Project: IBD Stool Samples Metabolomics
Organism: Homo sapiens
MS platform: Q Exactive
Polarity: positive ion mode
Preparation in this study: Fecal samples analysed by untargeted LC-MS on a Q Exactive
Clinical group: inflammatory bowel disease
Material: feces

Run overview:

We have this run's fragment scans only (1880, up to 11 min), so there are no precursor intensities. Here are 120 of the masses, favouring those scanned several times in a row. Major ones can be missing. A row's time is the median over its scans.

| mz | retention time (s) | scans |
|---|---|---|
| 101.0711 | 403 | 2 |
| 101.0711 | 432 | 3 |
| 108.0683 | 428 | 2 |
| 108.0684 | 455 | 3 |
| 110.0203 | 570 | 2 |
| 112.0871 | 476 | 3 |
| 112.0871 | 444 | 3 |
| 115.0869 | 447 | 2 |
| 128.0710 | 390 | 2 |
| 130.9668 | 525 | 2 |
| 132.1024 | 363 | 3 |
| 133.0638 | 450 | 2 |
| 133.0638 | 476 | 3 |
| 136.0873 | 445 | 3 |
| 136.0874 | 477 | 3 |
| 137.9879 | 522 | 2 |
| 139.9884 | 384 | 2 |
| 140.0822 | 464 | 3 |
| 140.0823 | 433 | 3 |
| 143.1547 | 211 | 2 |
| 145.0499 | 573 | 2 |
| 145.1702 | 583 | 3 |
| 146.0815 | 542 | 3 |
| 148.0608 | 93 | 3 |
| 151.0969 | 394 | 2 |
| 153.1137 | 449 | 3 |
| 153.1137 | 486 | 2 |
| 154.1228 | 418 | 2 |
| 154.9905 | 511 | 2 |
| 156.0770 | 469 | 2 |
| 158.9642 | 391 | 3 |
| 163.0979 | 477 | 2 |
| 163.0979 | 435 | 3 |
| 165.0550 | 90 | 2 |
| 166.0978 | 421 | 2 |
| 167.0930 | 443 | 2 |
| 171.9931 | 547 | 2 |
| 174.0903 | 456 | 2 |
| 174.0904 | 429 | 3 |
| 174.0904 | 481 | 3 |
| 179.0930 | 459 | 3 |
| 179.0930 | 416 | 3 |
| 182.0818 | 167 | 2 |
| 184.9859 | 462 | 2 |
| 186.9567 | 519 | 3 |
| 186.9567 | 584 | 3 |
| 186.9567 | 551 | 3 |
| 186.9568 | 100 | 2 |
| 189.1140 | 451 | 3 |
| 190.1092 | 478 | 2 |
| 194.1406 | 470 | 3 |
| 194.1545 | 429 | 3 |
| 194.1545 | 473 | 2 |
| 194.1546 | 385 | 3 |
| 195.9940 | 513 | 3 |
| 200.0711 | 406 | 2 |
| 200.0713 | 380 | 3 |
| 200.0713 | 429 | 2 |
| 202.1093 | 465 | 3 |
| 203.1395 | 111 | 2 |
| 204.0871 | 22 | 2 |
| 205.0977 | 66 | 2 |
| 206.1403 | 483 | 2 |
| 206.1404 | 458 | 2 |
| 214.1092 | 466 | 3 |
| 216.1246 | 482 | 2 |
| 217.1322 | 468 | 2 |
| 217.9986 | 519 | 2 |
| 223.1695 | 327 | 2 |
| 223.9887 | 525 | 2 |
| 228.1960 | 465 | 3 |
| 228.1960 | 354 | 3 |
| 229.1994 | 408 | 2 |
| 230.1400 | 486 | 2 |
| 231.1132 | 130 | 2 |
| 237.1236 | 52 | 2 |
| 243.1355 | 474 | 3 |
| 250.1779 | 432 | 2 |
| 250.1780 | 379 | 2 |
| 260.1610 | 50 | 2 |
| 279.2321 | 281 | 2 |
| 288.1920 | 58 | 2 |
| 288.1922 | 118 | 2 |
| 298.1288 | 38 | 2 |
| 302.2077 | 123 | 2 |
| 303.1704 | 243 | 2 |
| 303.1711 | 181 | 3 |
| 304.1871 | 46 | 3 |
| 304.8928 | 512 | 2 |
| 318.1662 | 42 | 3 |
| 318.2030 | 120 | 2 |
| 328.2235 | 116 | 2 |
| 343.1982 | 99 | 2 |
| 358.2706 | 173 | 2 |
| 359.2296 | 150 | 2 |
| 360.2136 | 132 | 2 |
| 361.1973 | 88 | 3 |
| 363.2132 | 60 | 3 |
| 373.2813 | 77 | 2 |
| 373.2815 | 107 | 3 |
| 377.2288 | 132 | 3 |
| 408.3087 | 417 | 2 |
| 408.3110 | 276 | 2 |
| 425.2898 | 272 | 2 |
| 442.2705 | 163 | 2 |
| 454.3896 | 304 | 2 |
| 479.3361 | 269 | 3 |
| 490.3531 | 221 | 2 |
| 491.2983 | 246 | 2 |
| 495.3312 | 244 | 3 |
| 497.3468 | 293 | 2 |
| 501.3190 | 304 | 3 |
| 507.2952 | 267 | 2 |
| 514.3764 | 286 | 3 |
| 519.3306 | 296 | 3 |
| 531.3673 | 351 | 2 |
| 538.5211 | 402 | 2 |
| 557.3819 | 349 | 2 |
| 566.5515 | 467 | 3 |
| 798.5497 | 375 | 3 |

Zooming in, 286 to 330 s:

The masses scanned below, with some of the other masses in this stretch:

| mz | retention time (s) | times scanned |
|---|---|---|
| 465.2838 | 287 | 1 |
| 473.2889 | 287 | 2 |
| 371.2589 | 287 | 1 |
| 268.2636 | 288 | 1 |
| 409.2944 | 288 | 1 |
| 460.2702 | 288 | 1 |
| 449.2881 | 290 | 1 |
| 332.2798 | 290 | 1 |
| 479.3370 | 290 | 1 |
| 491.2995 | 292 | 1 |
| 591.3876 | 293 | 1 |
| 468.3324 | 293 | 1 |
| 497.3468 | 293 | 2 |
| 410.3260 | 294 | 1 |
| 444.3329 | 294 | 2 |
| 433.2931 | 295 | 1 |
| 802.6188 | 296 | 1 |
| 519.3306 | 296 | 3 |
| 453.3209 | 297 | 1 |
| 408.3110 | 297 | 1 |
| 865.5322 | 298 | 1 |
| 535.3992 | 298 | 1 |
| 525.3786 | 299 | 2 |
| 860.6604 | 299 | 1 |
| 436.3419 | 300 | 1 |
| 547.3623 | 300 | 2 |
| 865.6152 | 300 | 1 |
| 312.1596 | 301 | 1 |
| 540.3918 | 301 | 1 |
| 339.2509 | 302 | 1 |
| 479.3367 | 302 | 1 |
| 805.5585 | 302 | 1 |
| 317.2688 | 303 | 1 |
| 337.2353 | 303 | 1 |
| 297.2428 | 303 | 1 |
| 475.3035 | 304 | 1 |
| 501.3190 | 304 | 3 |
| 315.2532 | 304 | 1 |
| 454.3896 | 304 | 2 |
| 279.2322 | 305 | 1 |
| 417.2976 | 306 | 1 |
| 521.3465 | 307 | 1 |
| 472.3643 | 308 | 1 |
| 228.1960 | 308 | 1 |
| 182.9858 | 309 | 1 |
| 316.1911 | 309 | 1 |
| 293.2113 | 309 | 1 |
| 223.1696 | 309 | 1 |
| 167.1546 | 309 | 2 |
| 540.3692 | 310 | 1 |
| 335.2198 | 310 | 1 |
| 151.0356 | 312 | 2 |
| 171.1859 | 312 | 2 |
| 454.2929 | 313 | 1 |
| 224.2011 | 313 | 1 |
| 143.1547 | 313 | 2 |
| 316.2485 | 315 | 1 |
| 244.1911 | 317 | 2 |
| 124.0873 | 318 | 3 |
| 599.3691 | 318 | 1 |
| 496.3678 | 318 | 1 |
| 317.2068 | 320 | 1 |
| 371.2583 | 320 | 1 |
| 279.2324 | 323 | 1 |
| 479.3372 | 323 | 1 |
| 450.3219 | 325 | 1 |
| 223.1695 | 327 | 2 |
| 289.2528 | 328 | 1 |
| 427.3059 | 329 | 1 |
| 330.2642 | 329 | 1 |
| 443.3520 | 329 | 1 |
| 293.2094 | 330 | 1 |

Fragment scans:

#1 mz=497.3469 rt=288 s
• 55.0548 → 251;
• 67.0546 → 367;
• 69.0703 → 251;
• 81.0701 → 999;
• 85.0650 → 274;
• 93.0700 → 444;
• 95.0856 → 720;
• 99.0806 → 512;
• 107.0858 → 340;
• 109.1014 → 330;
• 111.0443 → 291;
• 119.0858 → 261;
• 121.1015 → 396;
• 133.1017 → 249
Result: Tentative composition C28H49O7+. This scan alone may not settle the call.
Annotated peaks:
  m/z 133.1017 C10H13+
  m/z 121.1015 C9H13+
  m/z 119.0858 C9H11+
  m/z 111.0443 C6H7O2+
  m/z 109.1014 C8H13+
  m/z 107.0858 C8H11+
  m/z 99.0806 C6H11O+
  m/z 95.0856 C7H11+
  m/z 93.0700 C7H9+
  m/z 85.0650 C5H9O+
  m/z 81.0701 C6H9+
  m/z 69.0703 C5H9+
  m/z 67.0546 C5H7+
  m/z 55.0548 C4H7+

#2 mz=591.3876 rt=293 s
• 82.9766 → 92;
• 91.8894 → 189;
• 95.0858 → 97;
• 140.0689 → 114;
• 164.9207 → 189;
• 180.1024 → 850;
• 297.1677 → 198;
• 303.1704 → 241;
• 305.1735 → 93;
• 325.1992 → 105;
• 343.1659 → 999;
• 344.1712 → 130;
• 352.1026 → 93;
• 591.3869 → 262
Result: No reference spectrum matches. No confident formula. By mass alone: 95.0858 C7H11+.

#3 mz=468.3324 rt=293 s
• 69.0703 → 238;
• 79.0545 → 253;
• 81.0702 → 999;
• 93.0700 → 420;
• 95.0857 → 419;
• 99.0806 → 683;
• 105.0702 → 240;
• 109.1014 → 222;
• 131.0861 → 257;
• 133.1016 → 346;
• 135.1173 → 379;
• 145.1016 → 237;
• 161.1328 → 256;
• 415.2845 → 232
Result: The ion is C26H46NO6+.
Annotated peaks:
  m/z 415.2845 C26H39O4+ (loss of 2 H2O + NH3)
  m/z 161.1328 C12H17+
  m/z 145.1016 C11H13+
  m/z 135.1173 C10H15+
  m/z 133.1016 C10H13+
  m/z 131.0861 C10H11+
  m/z 109.1014 C8H13+
  m/z 105.0702 C8H9+
  m/z 99.0806 C6H11O+
  m/z 95.0857 C7H11+
  m/z 93.0700 C7H9+
  m/z 81.0702 C6H9+
  m/z 79.0545 C6H7+
  m/z 69.0703 C5H9+

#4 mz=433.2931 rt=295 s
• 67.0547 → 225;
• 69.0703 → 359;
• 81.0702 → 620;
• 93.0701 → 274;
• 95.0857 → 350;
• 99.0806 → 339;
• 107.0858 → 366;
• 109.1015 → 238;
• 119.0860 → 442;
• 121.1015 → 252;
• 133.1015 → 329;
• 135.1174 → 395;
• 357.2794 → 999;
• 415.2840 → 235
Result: Tentative composition C24H42NaO5+. This ion alone may not settle the call.
Annotated peaks:
  m/z 415.2840 C24H40NaO4+ (loss of H2O)
  m/z 357.2794 C24H37O2+
  m/z 135.1174 C10H15+
  m/z 133.1015 C10H13+
  m/z 121.1015 C9H13+
  m/z 119.0860 C9H11+
  m/z 109.1015 C8H13+
  m/z 107.0858 C8H11+
  m/z 99.0806 C6H11O+
  m/z 95.0857 C7H11+
  m/z 93.0701 C7H9+
  m/z 81.0702 C6H9+
  m/z 69.0703 C5H9+
  m/z 67.0547 C5H7+

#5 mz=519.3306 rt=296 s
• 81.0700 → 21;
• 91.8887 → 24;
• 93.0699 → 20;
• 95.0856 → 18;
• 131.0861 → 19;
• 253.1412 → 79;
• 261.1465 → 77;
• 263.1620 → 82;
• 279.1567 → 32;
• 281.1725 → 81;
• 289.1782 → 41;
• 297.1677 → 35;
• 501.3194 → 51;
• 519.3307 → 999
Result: Tentative composition C28H48NaO7+.
Annotated peaks:
  m/z 519.3307 C28H48NaO7+ (precursor)
  m/z 501.3194 C28H46NaO6+ (loss of H2O)
  m/z 297.1677 C14H26NaO5+
  m/z 289.1782 C16H26NaO3+
  m/z 281.1725 C14H26NaO4+
  m/z 279.1567 C14H24NaO4+
  m/z 263.1620 C14H24NaO3+
  m/z 261.1465 C14H22NaO3+
  m/z 253.1412 C12H22NaO4+
  m/z 131.0861 C10H11+
  m/z 95.0856 C7H11+
  m/z 93.0699 C7H9+
  m/z 81.0700 C6H9+

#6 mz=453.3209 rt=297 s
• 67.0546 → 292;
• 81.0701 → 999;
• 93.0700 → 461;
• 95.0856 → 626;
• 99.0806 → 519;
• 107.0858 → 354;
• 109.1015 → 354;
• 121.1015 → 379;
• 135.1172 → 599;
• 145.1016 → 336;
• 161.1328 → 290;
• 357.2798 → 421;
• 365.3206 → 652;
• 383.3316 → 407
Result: The ion is C26H45O6+.
Annotated peaks:
  m/z 357.2798 C24H37O2+
  m/z 161.1328 C12H17+
  m/z 145.1016 C11H13+
  m/z 135.1172 C10H15+
  m/z 121.1015 C9H13+
  m/z 109.1015 C8H13+
  m/z 107.0858 C8H11+
  m/z 99.0806 C6H11O+
  m/z 95.0856 C7H11+
  m/z 93.0700 C7H9+
  m/z 81.0701 C6H9+
  m/z 67.0546 C5H7+

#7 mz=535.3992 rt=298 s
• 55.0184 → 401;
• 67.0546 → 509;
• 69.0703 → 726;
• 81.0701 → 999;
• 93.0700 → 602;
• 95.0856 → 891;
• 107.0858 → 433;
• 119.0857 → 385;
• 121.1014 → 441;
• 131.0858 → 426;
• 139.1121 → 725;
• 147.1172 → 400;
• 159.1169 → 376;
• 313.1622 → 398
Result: C32H55O6+; most likely C32H54O6 as [M+H]+. No structure assigned.
Annotated peaks:
  m/z 159.1169 C12H15+
  m/z 147.1172 C11H15+
  m/z 139.1121 C9H15O+
  m/z 131.0858 C10H11+
  m/z 121.1014 C9H13+
  m/z 119.0857 C9H11+
  m/z 107.0858 C8H11+
  m/z 95.0856 C7H11+
  m/z 93.0700 C7H9+
  m/z 81.0701 C6H9+
  m/z 69.0703 C5H9+
  m/z 67.0546 C5H7+
  m/z 55.0184 C3H3O+
Ranked candidates for C32H54O6 [M+H]+:
  C=CC=CC(C)C1OC(=O)CCC=CC(C)C(O)CC(O)C=CC(C)C(O)C(C)CC(C)CCC(O)C1C (0.21)
  C=CC=CC(C)C(O)C(C)C1CCC(C)CC(C)C(O)C(C)C=CC(O)CC(O)C(C)C=CCCC(=O)O1 (0.03)
  not listed (0.76)

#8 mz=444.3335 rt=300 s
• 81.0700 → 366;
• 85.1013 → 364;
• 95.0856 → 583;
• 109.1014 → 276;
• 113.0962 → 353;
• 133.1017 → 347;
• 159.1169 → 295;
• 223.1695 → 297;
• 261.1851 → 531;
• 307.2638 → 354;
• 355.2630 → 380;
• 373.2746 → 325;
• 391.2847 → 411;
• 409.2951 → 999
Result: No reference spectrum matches. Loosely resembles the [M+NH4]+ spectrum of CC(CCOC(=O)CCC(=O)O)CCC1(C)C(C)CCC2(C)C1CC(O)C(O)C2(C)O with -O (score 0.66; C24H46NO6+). Candidate ion formulas, none certain: C24H46NO6+, score 0.52. Assuming C24H46NO6+: peaks explained: 409.2951 C24H41O5+, 391.2847 C24H39O4+, 373.2746 C24H37O3+, 355.2630 C24H35O2+, 307.2638 C20H35O2+, 223.1695 C14H23O2+, 159.1169 C12H15+, 133.1017 C10H13+, 113.0962 C7H13O+, 109.1014 C8H13+, 95.0856 C7H11+, 85.1013 C6H13+, 81.0700 C6H9+.

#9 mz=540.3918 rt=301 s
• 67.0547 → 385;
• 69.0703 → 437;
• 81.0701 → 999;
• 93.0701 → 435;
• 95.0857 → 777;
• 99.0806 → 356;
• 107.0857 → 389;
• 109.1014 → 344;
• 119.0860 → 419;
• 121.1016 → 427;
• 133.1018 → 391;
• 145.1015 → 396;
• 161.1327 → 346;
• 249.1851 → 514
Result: The ion is C30H54NO7+.
Annotated peaks:
  m/z 249.1851 C16H25O2+
  m/z 161.1327 C12H17+
  m/z 145.1015 C11H13+
  m/z 133.1018 C10H13+
  m/z 121.1016 C9H13+
  m/z 119.0860 C9H11+
  m/z 109.1014 C8H13+
  m/z 107.0857 C8H11+
  m/z 99.0806 C6H11O+
  m/z 95.0857 C7H11+
  m/z 93.0701 C7H9+
  m/z 81.0701 C6H9+
  m/z 69.0703 C5H9+
  m/z 67.0547 C5H7+

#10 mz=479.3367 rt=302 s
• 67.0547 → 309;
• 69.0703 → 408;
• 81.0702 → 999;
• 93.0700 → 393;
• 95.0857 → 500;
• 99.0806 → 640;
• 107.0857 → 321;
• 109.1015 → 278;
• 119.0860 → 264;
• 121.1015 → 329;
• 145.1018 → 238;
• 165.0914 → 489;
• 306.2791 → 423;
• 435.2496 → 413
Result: The ion is C28H47O6+.
Annotated peaks:
  m/z 165.0914 C10H13O2+
  m/z 145.1018 C11H13+
  m/z 121.1015 C9H13+
  m/z 119.0860 C9H11+
  m/z 109.1015 C8H13+
  m/z 107.0857 C8H11+
  m/z 99.0806 C6H11O+
  m/z 95.0857 C7H11+
  m/z 93.0700 C7H9+
  m/z 81.0702 C6H9+
  m/z 69.0703 C5H9+
  m/z 67.0547 C5H7+

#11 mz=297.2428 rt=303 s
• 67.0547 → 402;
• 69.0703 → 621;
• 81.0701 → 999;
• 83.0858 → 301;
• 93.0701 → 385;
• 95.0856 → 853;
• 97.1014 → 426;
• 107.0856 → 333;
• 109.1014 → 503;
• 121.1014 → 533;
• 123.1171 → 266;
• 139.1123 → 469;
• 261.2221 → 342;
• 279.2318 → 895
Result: Likely the lipid FA 18:2;O (C18H32O3, [M+H]+).
Annotated peaks:
  m/z 279.2318 C18H31O2+ (loss of H2O)
  m/z 261.2221 C18H29O+ (loss of 2 H2O)
  m/z 139.1123 C9H15O+
  m/z 123.1171 C9H15+
  m/z 121.1014 C9H13+
  m/z 109.1014 C8H13+
  m/z 107.0856 C8H11+
  m/z 97.1014 C7H13+
  m/z 95.0856 C7H11+
  m/z 93.0701 C7H9+
  m/z 83.0858 C6H11+
  m/z 81.0701 C6H9+
  m/z 69.0703 C5H9+
  m/z 67.0547 C5H7+

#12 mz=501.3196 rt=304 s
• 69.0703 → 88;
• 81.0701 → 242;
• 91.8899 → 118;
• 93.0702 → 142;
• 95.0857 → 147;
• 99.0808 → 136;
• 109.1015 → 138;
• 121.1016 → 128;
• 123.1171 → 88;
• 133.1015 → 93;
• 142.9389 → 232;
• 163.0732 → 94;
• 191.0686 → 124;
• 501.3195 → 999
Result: The ion is C28H46NaO6+. This ion alone may not settle the call.
Annotated peaks:
  m/z 501.3195 C28H46NaO6+ (precursor)
  m/z 191.0686 C9H12NaO3+
  m/z 163.0732 C8H12NaO2+
  m/z 133.1015 C10H13+
  m/z 123.1171 C9H15+
  m/z 121.1016 C9H13+
  m/z 109.1015 C8H13+
  m/z 99.0808 C6H11O+
  m/z 95.0857 C7H11+
  m/z 93.0702 C7H9+
  m/z 81.0701 C6H9+
  m/z 69.0703 C5H9+

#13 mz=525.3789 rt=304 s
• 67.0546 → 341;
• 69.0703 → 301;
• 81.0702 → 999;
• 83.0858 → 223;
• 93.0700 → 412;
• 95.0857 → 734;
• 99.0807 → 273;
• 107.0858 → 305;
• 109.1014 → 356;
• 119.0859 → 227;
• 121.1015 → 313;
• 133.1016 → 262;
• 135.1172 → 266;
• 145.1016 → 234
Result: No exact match. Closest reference: 2alpha,3beta,12alpha,21,24(R),25-Hexahydroxylanost-8-ene, CC(C)(O)C(O)CCC(CO)C1CCC2(C)C3=C(CC(O)C12C)C1(C)CC(O)C(O)C(C)(C)C1CC3 ([M+H]+ 509.3837), shifted by +15.9949 (+O). So [M+H]+ of C30H52O7. Treat the relationship as a lead only.
Annotated peaks:
  m/z 145.1016 C11H13+
  m/z 135.1172 C10H15+
  m/z 133.1016 C10H13+
  m/z 121.1015 C9H13+
  m/z 119.0859 C9H11+
  m/z 109.1014 C8H13+
  m/z 107.0858 C8H11+
  m/z 99.0807 C6H11O+
  m/z 95.0857 C7H11+
  m/z 93.0700 C7H9+
  m/z 83.0858 C6H11+
  m/z 81.0702 C6H9+
  m/z 69.0703 C5H9+
  m/z 67.0546 C5H7+

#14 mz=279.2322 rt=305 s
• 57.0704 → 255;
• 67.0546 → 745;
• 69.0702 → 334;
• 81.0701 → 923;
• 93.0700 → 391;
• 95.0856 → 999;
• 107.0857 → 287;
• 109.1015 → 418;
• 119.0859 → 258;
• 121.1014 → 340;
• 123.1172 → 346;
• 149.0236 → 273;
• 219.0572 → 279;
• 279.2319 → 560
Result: Comes out with scan 11, and the two masses fit one molecule, C18H32O3, as [M+H]+ there and [M+H-H2O]+ here. So this ion is probably C18H31O2+.
Annotated peaks:
  m/z 279.2319 C18H31O2+ (precursor)
  m/z 123.1172 C9H15+
  m/z 121.1014 C9H13+
  m/z 119.0859 C9H11+
  m/z 109.1015 C8H13+
  m/z 107.0857 C8H11+
  m/z 95.0856 C7H11+
  m/z 93.0700 C7H9+
  m/z 81.0701 C6H9+
  m/z 69.0702 C5H9+
  m/z 67.0546 C5H7+
  m/z 57.0704 C4H9+

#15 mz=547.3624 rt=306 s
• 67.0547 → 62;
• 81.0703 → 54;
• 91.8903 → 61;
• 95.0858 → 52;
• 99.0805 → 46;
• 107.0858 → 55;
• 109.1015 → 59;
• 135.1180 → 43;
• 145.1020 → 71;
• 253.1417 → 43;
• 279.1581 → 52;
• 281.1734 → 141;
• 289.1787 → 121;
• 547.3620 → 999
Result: Comes out with scan 13, and together they fit one molecule, C30H52O7, as [M+H]+ there and [M+Na]+ here. Going by this scan only: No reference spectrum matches. No confident formula. By mass alone: 145.1020 C11H13+, 109.1015 C8H13+, 107.0858 C8H11+, 99.0805 C6H11O+, 95.0858 C7H11+, 81.0703 C6H9+, 67.0547 C5H7+.

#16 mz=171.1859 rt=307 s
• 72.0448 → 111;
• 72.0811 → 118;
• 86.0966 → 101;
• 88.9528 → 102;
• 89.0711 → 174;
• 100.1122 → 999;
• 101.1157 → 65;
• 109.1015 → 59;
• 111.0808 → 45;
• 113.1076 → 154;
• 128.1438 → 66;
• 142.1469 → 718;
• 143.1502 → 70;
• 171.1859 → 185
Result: C10H23N2+; most likely C10H22N2 as [M+H]+. No structure assigned.
Annotated peaks:
  m/z 171.1859 C10H23N2+ (precursor)
  m/z 128.1438 C8H18N+ (loss of C2H5N)
  m/z 113.1076 C6H13N2+ (loss of C4H10)
  m/z 100.1122 C6H14N+ (loss of C4H9N)
  m/z 86.0966 C5H12N+ (loss of C5H11N)
  m/z 72.0811 C4H10N+ (loss of C6H13N)
Ranked candidates for C10H22N2 [M+H]+:
  N,N,N',N'-tetraethylethene-1,2-diamine, CCN(C=CN(CC)CC)CC (0.17)
  not listed (0.83)

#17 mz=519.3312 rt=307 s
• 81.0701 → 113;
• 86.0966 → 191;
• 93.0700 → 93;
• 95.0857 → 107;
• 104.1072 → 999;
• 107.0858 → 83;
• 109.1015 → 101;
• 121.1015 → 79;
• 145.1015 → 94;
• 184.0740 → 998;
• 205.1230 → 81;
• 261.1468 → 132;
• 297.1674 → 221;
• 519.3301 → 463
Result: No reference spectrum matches. No confident formula. By mass alone: 145.1015 C11H13+, 121.1015 C9H13+, 109.1015 C8H13+, 107.0858 C8H11+, 104.1072 C5H14NO+, 95.0857 C7H11+, 93.0700 C7H9+, 86.0966 C5H12N+, 81.0701 C6H9+. Often a marker: 104.1072 (choline); isomers are possible.

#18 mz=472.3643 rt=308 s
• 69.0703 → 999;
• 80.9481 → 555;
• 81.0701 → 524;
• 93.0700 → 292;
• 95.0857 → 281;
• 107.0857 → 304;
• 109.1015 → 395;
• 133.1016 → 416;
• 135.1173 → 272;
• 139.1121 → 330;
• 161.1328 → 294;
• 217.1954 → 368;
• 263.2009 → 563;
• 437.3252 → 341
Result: Tentative composition C26H50NO6+. This ion alone may not settle the call.
Annotated peaks:
  m/z 217.1954 C16H25+
  m/z 161.1328 C12H17+
  m/z 139.1121 C9H15O+
  m/z 135.1173 C10H15+
  m/z 133.1016 C10H13+
  m/z 109.1015 C8H13+
  m/z 107.0857 C8H11+
  m/z 95.0857 C7H11+
  m/z 93.0700 C7H9+
  m/z 81.0701 C6H9+
  m/z 69.0703 C5H9+

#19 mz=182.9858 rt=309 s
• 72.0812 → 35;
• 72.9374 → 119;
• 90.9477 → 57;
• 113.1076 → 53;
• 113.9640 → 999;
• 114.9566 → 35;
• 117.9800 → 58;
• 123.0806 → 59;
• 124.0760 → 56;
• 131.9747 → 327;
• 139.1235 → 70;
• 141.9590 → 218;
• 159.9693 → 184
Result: Reads as inorganic or metal-containing ion.

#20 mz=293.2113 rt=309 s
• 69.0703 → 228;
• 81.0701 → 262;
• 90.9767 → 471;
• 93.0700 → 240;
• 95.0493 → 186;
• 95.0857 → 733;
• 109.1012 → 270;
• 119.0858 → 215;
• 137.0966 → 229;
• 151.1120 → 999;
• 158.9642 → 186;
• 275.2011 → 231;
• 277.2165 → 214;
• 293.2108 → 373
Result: The ion is C18H29O3+.
Annotated peaks:
  m/z 293.2108 C18H29O3+ (precursor)
  m/z 275.2011 C18H27O2+ (loss of H2O)
  m/z 151.1120 C10H15O+
  m/z 137.0966 C9H13O+
  m/z 119.0858 C9H11+
  m/z 109.1012 C8H13+
  m/z 95.0857 C7H11+
  m/z 95.0493 C6H7O+
  m/z 93.0700 C7H9+
  m/z 81.0701 C6H9+
  m/z 69.0703 C5H9+

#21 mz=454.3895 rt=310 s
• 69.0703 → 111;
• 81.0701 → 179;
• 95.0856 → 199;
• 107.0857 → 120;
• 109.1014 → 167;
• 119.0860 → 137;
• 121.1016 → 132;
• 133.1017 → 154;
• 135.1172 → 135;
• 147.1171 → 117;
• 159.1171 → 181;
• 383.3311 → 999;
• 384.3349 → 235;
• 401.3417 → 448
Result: [M+NH4]+ of C27H48O4; a weak lead is 5beta-cholestane-3alpha,7alpha,12alpha,26-tetrol, CC(CO)CCCC(C)C1CCC2C3C(O)CC4CC(O)CCC4(C)C3CC(O)C12C or something close to it.
Annotated peaks:
  m/z 401.3417 C27H45O2+ (loss of 2 H2O + NH3)
  m/z 383.3311 C27H43O+
  m/z 159.1171 C12H15+
  m/z 147.1171 C11H15+
  m/z 135.1172 C10H15+
  m/z 133.1017 C10H13+
  m/z 121.1016 C9H13+
  m/z 119.0860 C9H11+
  m/z 109.1014 C8H13+
  m/z 107.0857 C8H11+
  m/z 95.0856 C7H11+
  m/z 81.0701 C6H9+
  m/z 69.0703 C5H9+
Ranked candidates for C27H48O4 [M+NH4]+:
  5beta-cholestane-3alpha,7alpha,12alpha,26-tetrol, CC(CO)CCCC(C)C1CCC2C3C(O)CC4CC(O)CCC4(C)C3CC(O)C12C (0.11)
  not listed (0.89)

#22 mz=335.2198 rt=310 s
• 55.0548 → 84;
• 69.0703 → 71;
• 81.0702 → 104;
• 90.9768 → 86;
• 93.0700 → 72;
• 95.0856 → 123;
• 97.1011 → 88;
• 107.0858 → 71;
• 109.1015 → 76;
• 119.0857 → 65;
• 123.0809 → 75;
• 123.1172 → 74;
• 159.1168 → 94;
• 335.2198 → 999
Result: The ion is C18H32NaO4+. This ion alone may not settle the call.
Annotated peaks:
  m/z 335.2198 C18H32NaO4+ (precursor)
  m/z 159.1168 C12H15+
  m/z 123.1172 C9H15+
  m/z 123.0809 C8H11O+
  m/z 119.0857 C9H11+
  m/z 109.1015 C8H13+
  m/z 107.0858 C8H11+
  m/z 97.1011 C7H13+
  m/z 95.0856 C7H11+
  m/z 93.0700 C7H9+
  m/z 81.0702 C6H9+
  m/z 69.0703 C5H9+
  m/z 55.0548 C4H7+

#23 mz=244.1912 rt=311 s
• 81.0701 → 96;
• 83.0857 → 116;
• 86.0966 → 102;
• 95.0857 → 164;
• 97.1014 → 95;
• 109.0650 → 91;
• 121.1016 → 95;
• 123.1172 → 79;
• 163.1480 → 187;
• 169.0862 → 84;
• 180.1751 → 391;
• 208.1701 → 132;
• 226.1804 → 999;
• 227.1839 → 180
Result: C13H26NO3+; most likely C13H25NO3 as [M+H]+. No structure assigned.
Annotated peaks:
  m/z 226.1804 C13H24NO2+ (loss of H2O)
  m/z 208.1701 C13H22NO+ (loss of 2 H2O)
  m/z 180.1751 C12H22N+ (loss of CH2O2 + H2O)
  m/z 163.1480 C12H19+
  m/z 123.1172 C9H15+
  m/z 121.1016 C9H13+
  m/z 109.0650 C7H9O+
  m/z 97.1014 C7H13+
  m/z 95.0857 C7H11+
  m/z 86.0966 C5H12N+
  m/z 83.0857 C6H11+
  m/z 81.0701 C6H9+
Ranked candidates for C13H25NO3 [M+H]+:
  13-amino-13-oxotridecanoic acid, NC(=O)CCCCCCCCCCCC(=O)O (in silico) (0.21)
  not listed (0.79)

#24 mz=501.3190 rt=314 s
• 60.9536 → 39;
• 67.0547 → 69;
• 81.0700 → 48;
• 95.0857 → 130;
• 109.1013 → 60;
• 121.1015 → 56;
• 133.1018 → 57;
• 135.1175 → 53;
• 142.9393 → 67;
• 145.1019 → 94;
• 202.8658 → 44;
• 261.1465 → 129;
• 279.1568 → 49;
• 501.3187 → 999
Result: C28H46NaO6+; most likely C28H46O6 as [M+Na]+. No structure assigned. This scan alone may not settle the call.
Annotated peaks:
  m/z 501.3187 C28H46NaO6+ (precursor)
  m/z 279.1568 C14H24NaO4+
  m/z 261.1465 C14H22NaO3+
  m/z 145.1019 C11H13+
  m/z 135.1175 C10H15+
  m/z 133.1018 C10H13+
  m/z 121.1015 C9H13+
  m/z 109.1013 C8H13+
  m/z 95.0857 C7H11+
  m/z 81.0700 C6H9+
  m/z 67.0547 C5H7+
Ranked candidates for C28H46O6 [M+Na]+:
  CCCC(=O)OC1CCC2(C)C(C1)CC(O)C1C2CC(O)C2(C)C(C(C)CCC(=O)O)CCC12 (in silico) (0.06)
  CC(CCC(=O)OCC=CCO)C1CCC2C3C(O)CC4CC(O)CCC4(C)C3CC(O)C12C (0.05)
  not listed (0.89)

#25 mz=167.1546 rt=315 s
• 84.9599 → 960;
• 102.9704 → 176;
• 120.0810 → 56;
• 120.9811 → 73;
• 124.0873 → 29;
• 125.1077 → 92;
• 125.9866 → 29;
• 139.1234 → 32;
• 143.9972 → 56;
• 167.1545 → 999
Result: Tentative composition C10H19N2+. This spectrum alone may not be enough to confirm it. Some main peaks are unassigned, so the spectrum may be mixed.

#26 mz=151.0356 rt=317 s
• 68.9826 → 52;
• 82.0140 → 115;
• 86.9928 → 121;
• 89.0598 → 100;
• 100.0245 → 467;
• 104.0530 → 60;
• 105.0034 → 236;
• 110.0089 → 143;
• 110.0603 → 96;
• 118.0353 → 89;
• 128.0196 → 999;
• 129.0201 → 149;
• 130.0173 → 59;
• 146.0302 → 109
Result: Reads as magnesium adduct ion (MgC5H7N2O2+).

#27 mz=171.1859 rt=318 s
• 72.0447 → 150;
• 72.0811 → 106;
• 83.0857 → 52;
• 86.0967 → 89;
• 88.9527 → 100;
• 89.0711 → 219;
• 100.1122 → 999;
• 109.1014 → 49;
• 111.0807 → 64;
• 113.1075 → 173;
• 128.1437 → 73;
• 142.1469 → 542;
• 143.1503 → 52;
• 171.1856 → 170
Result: C10H23N2+; most likely C10H22N2 as [M+H]+. No structure assigned.
Annotated peaks:
  m/z 171.1856 C10H23N2+ (precursor)
  m/z 128.1437 C8H18N+ (loss of C2H5N)
  m/z 113.1075 C6H13N2+ (loss of C4H10)
  m/z 100.1122 C6H14N+ (loss of C4H9N)
  m/z 86.0967 C5H12N+ (loss of C5H11N)
  m/z 83.0857 C6H11+ (loss of C4H12N2)
  m/z 72.0811 C4H10N+ (loss of C6H13N)
Ranked candidates for C10H22N2 [M+H]+:
  N,N,N',N'-tetraethylethene-1,2-diamine, CCN(C=CN(CC)CC)CC (0.17)
  not listed (0.83)

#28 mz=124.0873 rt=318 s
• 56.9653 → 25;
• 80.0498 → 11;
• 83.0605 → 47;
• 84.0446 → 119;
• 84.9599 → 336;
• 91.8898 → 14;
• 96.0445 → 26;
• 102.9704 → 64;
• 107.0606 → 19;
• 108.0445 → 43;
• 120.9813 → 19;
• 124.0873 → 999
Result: Tentative composition C6H10N3+. This spectrum alone may not be enough to confirm it.

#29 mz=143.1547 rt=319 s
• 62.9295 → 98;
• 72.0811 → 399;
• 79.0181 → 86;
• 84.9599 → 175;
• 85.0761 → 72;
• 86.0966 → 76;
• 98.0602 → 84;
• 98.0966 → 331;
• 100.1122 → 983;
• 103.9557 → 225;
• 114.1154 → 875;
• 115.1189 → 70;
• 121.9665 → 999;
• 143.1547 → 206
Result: C8H19N2+; most likely C8H18N2 as [M+H]+. No structure assigned.
Annotated peaks:
  m/z 143.1547 C8H19N2+ (precursor)
  m/z 100.1122 C6H14N+ (loss of C2H5N)
  m/z 98.0966 C6H12N+ (loss of C2H7N)
  m/z 86.0966 C5H12N+ (loss of C3H7N)
  m/z 85.0761 C4H9N2+ (loss of C4H10)
  m/z 72.0811 C4H10N+ (loss of C4H9N)

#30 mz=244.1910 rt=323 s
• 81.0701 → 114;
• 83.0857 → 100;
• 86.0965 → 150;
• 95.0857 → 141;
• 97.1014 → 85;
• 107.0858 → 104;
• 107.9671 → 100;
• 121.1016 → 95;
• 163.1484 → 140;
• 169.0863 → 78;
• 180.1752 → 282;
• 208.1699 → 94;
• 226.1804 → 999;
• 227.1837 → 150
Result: C13H26NO3+; most likely C13H25NO3 as [M+H]+. No structure assigned.
Annotated peaks:
  m/z 226.1804 C13H24NO2+ (loss of H2O)
  m/z 208.1699 C13H22NO+ (loss of 2 H2O)
  m/z 180.1752 C12H22N+ (loss of CH2O2 + H2O)
  m/z 163.1484 C12H19+
  m/z 121.1016 C9H13+
  m/z 107.0858 C8H11+
  m/z 97.1014 C7H13+
  m/z 95.0857 C7H11+
  m/z 86.0965 C5H12N+
  m/z 83.0857 C6H11+
  m/z 81.0701 C6H9+
Ranked candidates for C13H25NO3 [M+H]+:
  13-amino-13-oxotridecanoic acid, NC(=O)CCCCCCCCCCCC(=O)O (in silico) (0.21)
  not listed (0.79)

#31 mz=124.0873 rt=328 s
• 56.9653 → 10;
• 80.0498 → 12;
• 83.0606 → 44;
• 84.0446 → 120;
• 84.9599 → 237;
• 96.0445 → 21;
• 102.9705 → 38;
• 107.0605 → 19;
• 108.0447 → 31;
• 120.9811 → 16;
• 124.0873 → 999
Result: Tentative composition C6H10N3+. This spectrum alone may not be enough to confirm it.

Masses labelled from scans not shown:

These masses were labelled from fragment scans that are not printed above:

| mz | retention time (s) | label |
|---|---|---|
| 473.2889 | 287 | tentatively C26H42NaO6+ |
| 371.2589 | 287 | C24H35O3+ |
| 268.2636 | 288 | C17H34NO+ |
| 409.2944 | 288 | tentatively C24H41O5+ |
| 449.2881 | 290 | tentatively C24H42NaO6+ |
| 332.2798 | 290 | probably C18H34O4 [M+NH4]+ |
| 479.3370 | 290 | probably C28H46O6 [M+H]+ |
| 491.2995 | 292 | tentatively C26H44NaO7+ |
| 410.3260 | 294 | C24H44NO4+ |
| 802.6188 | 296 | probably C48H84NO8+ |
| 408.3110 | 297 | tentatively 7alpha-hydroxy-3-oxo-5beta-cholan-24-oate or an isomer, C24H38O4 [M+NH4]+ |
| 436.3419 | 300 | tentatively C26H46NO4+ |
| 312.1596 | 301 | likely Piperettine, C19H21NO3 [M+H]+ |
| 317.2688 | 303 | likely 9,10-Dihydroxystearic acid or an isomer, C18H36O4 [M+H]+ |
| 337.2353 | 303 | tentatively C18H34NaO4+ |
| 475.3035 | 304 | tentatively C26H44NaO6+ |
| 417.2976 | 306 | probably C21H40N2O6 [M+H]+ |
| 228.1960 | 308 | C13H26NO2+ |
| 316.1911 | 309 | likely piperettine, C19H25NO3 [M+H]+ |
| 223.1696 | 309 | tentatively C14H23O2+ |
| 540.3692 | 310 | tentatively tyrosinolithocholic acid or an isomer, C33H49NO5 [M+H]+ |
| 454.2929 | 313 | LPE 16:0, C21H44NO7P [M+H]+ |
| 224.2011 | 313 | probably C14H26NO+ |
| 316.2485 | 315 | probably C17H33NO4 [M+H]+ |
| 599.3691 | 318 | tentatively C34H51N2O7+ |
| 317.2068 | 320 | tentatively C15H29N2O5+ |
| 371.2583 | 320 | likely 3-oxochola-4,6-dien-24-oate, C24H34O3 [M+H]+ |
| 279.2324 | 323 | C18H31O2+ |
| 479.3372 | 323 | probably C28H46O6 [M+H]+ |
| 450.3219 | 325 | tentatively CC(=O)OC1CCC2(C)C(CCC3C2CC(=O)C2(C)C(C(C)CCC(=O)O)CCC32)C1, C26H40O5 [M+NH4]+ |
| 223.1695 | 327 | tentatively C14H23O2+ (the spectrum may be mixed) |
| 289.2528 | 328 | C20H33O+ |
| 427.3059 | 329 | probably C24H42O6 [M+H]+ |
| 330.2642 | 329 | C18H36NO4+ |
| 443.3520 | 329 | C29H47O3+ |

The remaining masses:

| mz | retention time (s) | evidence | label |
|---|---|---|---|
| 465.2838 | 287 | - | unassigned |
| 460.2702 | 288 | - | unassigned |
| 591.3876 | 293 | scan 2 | unassigned |
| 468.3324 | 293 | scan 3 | C26H46NO6+ |
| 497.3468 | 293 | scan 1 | tentatively C28H49O7+ |
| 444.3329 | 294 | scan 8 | unassigned |
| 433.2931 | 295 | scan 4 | tentatively C24H42NaO5+ |
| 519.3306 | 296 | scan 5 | tentatively C28H48NaO7+ |
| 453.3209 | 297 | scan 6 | C26H45O6+ |
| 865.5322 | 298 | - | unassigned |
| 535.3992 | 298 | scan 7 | probably C32H54O6 [M+H]+ |
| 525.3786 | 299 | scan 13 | probably C30H52O7 [M+H]+ |
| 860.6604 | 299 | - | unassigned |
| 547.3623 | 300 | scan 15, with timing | probably [M+Na]+ of the molecule that gives 525.3786 (C30H52O7) |
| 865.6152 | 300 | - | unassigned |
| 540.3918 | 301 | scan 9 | C30H54NO7+ |
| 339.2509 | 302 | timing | probably [M+Na]+ of the molecule that gives 317.2688 (likely 9,10-Dihydroxystearic acid or an isomer) |
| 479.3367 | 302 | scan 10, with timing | probably [M+H]+ of the molecule that gives 501.3190 (C28H46O6) |
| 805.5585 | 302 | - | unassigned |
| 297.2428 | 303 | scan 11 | likely FA 18:2;O, C18H32O3 [M+H]+ |
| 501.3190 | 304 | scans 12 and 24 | probably C28H46O6 [M+Na]+ |
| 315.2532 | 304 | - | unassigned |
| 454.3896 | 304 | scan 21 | tentatively 5beta-cholestane-3alpha,7alpha,12alpha,26-tetrol or an isomer, C27H48O4 [M+NH4]+ |
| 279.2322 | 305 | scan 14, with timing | probably [M+H-H2O]+ of the molecule that gives 297.2428 (likely FA 18:2;O) |
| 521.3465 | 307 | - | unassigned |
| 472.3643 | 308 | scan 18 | tentatively C26H50NO6+ |
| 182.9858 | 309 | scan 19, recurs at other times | probably an inorganic or metal-containing ion (perhaps background, or a peak's tail) |
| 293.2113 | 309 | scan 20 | C18H29O3+ |
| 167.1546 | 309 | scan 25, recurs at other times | tentatively C10H19N2+ (the spectrum may be mixed) (perhaps background, or a peak's tail) |
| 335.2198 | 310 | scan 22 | probably C18H32NaO4+ |
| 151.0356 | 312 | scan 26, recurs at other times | probably a magnesium adduct ion (perhaps background, or a peak's tail) |
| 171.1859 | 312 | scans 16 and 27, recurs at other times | probably C10H22N2 [M+H]+ (perhaps background, or a peak's tail) |
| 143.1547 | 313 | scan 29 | probably C8H18N2 [M+H]+ |
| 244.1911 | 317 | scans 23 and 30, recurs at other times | probably C13H25NO3 [M+H]+ (perhaps background, or a peak's tail) |
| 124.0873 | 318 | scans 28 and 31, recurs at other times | tentatively C6H10N3+ (perhaps background, or a peak's tail) |
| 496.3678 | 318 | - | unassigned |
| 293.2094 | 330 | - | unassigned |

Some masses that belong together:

- At 299 s, 2 masses probably come from one molecule, C30H52O7: 525.3786 [M+H]+ and 547.3623 [M+Na]+.
- At 303 s, 2 masses probably come from one molecule, likely 9,10-Dihydroxystearic acid or an isomer (C18H36O4): 317.2688 [M+H]+ and 339.2509 [M+Na]+.
- At 303 s, 2 masses probably come from one molecule, likely FA 18:2;O (C18H32O3): 297.2428 [M+H]+ and 279.2322 [M+H-H2O]+.
- At 304 s, 2 masses probably come from one molecule, C28H46O6: 501.3190 [M+Na]+ and 479.3367 [M+H]+.